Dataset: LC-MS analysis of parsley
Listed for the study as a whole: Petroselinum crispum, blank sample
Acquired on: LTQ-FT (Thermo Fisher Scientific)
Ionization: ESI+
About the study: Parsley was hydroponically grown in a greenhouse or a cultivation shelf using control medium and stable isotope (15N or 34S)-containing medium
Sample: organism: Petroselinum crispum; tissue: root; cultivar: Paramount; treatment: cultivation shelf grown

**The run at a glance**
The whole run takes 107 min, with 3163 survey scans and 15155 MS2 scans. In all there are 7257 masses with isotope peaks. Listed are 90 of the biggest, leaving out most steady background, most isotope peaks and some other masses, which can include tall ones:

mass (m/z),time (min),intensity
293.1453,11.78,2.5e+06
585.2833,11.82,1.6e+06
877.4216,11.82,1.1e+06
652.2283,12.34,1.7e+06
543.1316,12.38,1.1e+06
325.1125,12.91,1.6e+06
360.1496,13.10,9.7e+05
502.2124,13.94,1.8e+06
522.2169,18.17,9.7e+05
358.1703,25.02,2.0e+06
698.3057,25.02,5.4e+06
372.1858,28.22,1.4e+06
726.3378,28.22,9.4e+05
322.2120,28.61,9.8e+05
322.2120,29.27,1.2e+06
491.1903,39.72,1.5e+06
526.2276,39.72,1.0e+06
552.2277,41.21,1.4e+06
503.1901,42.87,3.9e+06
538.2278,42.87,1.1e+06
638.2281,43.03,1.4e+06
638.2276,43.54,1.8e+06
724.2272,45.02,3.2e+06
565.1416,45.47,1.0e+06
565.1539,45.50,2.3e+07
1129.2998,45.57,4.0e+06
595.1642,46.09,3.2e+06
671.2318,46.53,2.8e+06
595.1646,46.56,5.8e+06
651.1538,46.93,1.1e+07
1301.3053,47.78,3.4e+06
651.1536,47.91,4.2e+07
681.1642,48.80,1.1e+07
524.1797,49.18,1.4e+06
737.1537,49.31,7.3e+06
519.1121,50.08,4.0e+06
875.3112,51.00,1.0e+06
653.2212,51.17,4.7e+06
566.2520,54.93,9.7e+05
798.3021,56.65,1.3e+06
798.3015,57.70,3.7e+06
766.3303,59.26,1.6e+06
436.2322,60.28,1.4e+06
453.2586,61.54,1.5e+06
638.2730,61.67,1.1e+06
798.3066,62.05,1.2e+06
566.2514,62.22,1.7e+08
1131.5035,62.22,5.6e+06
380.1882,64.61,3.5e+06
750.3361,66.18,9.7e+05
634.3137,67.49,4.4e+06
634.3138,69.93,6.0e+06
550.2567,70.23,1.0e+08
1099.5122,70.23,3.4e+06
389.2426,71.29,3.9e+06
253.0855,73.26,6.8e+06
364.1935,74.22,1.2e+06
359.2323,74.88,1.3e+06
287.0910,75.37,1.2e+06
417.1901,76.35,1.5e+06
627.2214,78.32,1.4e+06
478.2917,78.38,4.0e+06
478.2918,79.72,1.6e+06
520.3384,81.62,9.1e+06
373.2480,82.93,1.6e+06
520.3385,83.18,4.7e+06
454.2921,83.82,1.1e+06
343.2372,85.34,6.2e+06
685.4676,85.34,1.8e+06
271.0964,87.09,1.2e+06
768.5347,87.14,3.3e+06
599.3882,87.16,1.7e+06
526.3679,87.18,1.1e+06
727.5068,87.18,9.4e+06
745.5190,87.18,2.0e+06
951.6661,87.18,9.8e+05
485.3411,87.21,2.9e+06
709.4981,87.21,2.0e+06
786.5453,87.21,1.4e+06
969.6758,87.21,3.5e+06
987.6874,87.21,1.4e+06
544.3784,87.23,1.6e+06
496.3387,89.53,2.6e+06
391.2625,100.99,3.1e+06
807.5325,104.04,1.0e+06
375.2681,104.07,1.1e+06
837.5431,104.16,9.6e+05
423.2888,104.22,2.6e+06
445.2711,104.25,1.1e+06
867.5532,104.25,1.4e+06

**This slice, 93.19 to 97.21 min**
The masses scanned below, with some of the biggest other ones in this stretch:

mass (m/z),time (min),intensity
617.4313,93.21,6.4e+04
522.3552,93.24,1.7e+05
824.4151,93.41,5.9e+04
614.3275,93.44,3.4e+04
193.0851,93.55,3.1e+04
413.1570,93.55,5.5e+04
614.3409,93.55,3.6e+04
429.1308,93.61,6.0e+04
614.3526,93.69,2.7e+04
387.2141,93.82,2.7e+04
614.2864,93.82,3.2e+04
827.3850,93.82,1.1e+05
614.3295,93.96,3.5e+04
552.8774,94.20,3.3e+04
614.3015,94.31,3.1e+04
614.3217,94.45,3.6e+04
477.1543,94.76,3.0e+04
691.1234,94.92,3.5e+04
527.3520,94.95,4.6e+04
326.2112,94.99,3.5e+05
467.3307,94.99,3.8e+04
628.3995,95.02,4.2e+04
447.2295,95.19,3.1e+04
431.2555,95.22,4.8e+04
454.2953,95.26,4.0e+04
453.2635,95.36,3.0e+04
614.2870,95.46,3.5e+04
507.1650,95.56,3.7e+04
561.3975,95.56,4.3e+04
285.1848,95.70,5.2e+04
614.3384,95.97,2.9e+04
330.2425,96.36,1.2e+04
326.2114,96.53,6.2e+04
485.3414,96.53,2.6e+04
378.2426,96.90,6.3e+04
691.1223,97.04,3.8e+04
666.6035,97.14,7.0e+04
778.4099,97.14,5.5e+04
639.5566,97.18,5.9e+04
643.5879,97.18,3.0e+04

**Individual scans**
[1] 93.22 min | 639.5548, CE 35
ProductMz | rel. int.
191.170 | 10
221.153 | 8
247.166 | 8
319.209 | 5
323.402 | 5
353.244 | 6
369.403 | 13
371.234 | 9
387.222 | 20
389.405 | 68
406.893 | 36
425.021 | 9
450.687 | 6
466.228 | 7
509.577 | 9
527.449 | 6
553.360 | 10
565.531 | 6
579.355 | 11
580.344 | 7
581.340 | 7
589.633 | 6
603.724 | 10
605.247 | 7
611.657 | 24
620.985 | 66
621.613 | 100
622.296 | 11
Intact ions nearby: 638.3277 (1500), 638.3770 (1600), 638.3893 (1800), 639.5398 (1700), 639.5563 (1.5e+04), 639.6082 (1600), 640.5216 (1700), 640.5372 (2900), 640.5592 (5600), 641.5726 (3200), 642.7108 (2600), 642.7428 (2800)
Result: Tentative composition C39H75O6+. A better scan would help confirm this. Much of the strong signal is not assigned to this ion.

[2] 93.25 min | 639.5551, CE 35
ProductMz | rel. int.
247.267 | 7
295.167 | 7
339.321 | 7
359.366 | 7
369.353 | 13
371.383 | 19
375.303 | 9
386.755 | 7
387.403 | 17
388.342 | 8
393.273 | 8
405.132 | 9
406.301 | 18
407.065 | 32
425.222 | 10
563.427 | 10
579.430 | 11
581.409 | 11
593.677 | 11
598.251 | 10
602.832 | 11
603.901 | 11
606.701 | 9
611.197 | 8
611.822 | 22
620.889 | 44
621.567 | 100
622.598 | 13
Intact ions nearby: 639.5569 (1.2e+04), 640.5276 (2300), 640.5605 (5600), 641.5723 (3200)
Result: Tentative composition C39H75O6+. A better scan would help confirm this. Much of the strong signal is not assigned to this ion.

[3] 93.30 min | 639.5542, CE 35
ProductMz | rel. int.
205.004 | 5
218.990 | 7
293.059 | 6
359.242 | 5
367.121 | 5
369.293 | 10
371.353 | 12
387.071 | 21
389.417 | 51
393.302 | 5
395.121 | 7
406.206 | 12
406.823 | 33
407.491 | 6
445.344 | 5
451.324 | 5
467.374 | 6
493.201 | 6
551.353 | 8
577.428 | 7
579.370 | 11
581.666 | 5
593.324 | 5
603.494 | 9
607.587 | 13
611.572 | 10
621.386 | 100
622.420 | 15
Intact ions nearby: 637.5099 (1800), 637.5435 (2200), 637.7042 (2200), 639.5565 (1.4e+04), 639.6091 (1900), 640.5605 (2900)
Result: Tentative composition C39H75O6+. A better scan would help confirm this. Much of the strong signal is not assigned to this ion.

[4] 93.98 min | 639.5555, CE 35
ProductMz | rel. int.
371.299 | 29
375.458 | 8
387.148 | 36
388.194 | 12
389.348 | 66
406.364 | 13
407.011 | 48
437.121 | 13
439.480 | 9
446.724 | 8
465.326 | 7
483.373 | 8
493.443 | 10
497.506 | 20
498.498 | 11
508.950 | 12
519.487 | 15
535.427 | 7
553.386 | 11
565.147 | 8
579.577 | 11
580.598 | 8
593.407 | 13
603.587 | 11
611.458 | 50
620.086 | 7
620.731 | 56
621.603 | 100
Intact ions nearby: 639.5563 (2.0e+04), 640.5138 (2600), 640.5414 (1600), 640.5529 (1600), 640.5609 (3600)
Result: Tentative composition C39H75O6+. A better scan would help confirm this. Much of the strong signal is not assigned to this ion.

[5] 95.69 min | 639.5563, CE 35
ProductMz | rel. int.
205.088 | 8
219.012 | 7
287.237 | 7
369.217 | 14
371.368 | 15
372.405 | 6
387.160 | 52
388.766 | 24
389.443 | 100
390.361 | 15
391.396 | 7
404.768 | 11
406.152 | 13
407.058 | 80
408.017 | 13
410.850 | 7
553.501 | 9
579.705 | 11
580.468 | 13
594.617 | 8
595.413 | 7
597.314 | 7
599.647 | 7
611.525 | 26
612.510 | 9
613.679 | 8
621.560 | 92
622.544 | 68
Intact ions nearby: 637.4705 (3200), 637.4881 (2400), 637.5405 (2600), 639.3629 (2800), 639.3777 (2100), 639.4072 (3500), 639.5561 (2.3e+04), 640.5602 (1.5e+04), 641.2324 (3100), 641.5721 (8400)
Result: Tentative composition C39H75O6+. A better scan would help confirm this. Much of the strong signal is not assigned to this ion.

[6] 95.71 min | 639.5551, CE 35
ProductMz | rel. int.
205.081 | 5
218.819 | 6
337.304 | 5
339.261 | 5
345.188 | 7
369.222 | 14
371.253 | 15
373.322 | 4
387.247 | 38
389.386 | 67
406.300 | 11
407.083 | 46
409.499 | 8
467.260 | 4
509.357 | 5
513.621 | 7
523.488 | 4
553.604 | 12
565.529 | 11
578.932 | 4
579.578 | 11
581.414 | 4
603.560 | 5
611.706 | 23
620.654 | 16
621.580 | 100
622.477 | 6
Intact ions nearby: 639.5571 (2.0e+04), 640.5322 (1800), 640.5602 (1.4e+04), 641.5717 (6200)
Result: Tentative composition C39H75O6+. A better scan would help confirm this. Much of the strong signal is not assigned to this ion.

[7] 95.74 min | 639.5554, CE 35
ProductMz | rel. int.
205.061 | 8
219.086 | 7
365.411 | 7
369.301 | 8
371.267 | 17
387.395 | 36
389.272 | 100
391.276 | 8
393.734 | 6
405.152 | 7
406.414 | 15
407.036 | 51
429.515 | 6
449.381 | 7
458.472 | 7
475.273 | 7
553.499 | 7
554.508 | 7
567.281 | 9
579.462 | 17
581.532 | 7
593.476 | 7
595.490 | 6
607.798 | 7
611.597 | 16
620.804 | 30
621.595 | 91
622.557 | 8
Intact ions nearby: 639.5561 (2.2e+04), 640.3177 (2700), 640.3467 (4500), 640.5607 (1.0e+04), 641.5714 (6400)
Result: Tentative composition C39H75O6+. A better scan would help confirm this. Much of the strong signal is not assigned to this ion.

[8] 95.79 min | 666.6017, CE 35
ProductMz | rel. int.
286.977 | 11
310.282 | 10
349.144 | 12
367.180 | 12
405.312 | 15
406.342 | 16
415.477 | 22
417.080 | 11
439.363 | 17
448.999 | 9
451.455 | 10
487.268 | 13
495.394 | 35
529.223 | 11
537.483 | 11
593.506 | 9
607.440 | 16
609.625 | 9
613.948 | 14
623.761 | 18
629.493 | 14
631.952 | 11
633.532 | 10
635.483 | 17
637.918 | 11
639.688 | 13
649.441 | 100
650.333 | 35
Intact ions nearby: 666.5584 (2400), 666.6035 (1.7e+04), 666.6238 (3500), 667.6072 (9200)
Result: Tentative composition C41H80NO5+. A better scan would help confirm this. Much of the strong signal is not assigned to this ion.

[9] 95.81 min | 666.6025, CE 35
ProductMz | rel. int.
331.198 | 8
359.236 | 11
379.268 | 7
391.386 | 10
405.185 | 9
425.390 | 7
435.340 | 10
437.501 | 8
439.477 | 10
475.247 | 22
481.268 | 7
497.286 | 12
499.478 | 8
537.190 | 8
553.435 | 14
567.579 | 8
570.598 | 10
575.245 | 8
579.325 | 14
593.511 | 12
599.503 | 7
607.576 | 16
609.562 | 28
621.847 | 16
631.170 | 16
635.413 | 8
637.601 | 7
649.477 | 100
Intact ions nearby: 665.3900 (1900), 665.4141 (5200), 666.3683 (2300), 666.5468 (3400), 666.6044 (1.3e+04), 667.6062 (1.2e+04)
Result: Tentative composition C41H80NO5+. A better scan would help confirm this. Much of the strong signal is not assigned to this ion.

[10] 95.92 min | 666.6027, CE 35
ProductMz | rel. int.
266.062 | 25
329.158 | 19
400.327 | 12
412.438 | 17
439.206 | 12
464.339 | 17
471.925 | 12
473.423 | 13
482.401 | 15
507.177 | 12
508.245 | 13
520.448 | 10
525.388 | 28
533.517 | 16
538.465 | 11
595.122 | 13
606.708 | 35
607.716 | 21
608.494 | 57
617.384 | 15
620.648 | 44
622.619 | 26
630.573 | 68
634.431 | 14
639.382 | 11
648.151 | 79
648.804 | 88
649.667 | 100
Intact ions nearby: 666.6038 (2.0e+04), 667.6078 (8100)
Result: Tentative composition C41H80NO5+. A better scan would help confirm this. Much of the strong signal is not assigned to this ion.

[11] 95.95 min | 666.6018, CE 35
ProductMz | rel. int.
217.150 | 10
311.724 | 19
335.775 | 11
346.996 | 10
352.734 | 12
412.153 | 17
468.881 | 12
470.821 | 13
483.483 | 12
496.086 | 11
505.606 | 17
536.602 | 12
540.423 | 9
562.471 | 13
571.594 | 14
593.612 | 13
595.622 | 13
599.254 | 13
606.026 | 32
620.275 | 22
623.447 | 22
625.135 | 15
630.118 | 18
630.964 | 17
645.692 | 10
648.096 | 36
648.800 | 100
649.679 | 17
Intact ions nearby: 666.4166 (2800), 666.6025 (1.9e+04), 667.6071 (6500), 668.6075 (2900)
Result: Tentative composition C41H80NO5+. A better scan would help confirm this. Much of the strong signal is not assigned to this ion.

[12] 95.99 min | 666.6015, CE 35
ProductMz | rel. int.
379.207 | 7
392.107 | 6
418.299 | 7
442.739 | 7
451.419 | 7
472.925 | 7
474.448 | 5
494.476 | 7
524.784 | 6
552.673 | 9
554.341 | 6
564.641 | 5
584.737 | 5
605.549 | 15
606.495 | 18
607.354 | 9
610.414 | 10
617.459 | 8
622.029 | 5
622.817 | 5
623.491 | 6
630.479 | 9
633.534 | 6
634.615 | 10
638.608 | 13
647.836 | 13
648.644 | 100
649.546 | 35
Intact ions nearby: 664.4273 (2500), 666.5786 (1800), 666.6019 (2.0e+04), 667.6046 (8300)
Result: Tentative composition C41H80NO5+. A better scan would help confirm this. Much of the strong signal is not assigned to this ion.

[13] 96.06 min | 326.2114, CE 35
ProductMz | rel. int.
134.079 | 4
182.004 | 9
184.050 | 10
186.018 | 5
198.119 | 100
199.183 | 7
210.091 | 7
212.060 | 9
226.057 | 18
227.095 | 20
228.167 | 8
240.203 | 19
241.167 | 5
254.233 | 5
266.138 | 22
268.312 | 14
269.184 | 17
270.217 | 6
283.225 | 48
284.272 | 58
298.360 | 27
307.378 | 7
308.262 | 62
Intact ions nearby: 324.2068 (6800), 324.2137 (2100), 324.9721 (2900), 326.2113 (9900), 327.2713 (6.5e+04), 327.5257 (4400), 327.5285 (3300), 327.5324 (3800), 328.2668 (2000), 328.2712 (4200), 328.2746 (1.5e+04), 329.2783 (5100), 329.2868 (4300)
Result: Tentative composition C21H28NO2+. Much of the strong signal is not assigned to this ion.

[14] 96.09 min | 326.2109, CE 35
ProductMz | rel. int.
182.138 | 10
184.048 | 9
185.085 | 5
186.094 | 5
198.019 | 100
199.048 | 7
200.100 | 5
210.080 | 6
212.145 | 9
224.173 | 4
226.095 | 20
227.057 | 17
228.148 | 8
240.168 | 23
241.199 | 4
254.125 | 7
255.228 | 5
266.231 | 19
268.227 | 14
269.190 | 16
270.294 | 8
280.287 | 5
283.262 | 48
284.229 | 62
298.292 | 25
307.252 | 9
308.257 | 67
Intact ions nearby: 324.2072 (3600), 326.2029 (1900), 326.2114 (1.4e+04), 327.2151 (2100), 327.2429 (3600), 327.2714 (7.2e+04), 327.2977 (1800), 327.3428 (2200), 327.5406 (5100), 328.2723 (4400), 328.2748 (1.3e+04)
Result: Tentative composition C21H28NO2+. A better scan would help confirm this. Much of the strong signal is not assigned to this ion.

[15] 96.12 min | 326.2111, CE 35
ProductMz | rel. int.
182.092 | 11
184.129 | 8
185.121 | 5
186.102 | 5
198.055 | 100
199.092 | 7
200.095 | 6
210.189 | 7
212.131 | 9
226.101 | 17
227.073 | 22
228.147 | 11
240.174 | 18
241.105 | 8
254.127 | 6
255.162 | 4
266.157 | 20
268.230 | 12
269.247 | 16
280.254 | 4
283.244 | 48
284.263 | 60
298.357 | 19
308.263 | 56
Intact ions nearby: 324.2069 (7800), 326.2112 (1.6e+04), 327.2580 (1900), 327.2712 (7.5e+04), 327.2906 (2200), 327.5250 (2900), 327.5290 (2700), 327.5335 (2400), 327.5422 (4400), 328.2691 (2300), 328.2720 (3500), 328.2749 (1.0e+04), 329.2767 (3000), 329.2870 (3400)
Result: Tentative composition C21H28NO2+. Much of the strong signal is not assigned to this ion.

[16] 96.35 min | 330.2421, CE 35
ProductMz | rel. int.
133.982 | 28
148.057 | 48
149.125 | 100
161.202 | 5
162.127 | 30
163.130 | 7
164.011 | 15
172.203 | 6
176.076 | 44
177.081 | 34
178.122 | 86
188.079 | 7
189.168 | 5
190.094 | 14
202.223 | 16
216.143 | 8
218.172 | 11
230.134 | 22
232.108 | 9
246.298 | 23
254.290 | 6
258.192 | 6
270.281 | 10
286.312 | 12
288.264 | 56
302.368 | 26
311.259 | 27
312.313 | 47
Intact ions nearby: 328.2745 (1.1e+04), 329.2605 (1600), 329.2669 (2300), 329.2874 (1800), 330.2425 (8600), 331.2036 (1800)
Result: Tentative composition C21H32NO2+. Much of the strong signal is not assigned to this ion.

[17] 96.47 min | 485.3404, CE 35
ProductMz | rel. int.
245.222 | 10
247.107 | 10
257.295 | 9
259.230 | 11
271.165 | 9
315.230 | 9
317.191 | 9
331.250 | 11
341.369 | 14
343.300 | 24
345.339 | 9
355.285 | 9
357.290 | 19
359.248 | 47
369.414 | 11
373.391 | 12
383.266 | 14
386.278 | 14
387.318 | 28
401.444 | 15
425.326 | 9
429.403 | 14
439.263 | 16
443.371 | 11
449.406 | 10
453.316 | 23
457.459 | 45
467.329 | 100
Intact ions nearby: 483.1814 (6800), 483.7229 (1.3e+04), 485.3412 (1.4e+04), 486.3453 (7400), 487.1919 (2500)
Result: Mass differences fit H2O to 467.329, CH4O to 453.316.

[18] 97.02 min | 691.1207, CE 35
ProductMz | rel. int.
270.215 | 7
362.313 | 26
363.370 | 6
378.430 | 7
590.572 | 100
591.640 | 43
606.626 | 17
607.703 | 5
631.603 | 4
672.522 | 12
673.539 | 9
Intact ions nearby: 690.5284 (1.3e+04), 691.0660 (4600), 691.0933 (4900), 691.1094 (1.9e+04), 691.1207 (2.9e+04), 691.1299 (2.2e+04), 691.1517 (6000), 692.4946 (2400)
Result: Likely inorganic or metal-containing ion. Estimated probability 0.65. The spectrum may be mixed.

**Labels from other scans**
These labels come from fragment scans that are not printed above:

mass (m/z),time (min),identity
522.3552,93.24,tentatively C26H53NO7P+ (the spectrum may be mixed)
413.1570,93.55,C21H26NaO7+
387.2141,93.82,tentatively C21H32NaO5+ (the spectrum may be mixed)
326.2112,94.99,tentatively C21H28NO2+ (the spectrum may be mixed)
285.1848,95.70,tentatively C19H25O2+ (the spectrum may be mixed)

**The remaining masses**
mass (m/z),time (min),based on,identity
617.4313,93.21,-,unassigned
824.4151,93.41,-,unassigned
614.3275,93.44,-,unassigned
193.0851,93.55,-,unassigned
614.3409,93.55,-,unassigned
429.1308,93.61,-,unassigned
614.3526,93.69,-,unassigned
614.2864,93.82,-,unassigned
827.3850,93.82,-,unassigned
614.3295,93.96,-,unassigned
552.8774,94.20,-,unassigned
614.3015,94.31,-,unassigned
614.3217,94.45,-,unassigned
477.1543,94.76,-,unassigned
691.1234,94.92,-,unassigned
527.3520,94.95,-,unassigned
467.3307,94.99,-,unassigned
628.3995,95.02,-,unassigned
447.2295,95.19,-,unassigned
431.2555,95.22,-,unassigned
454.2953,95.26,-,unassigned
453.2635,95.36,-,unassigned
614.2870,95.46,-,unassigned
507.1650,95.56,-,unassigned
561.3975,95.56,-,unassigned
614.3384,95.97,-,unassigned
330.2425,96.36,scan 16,tentatively C21H32NO2+ (the spectrum may be mixed)
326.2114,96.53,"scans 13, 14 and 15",tentatively C21H28NO2+ (the spectrum may be mixed)
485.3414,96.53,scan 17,unassigned
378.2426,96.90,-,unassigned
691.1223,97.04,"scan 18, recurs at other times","probably an inorganic or metal-containing ion (perhaps background, or a peak's tail)"
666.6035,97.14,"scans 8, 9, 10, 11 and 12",tentatively C41H80NO5+ (the spectrum may be mixed)
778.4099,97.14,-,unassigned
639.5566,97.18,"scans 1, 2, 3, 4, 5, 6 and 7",tentatively C39H75O6+ (the spectrum may be mixed)
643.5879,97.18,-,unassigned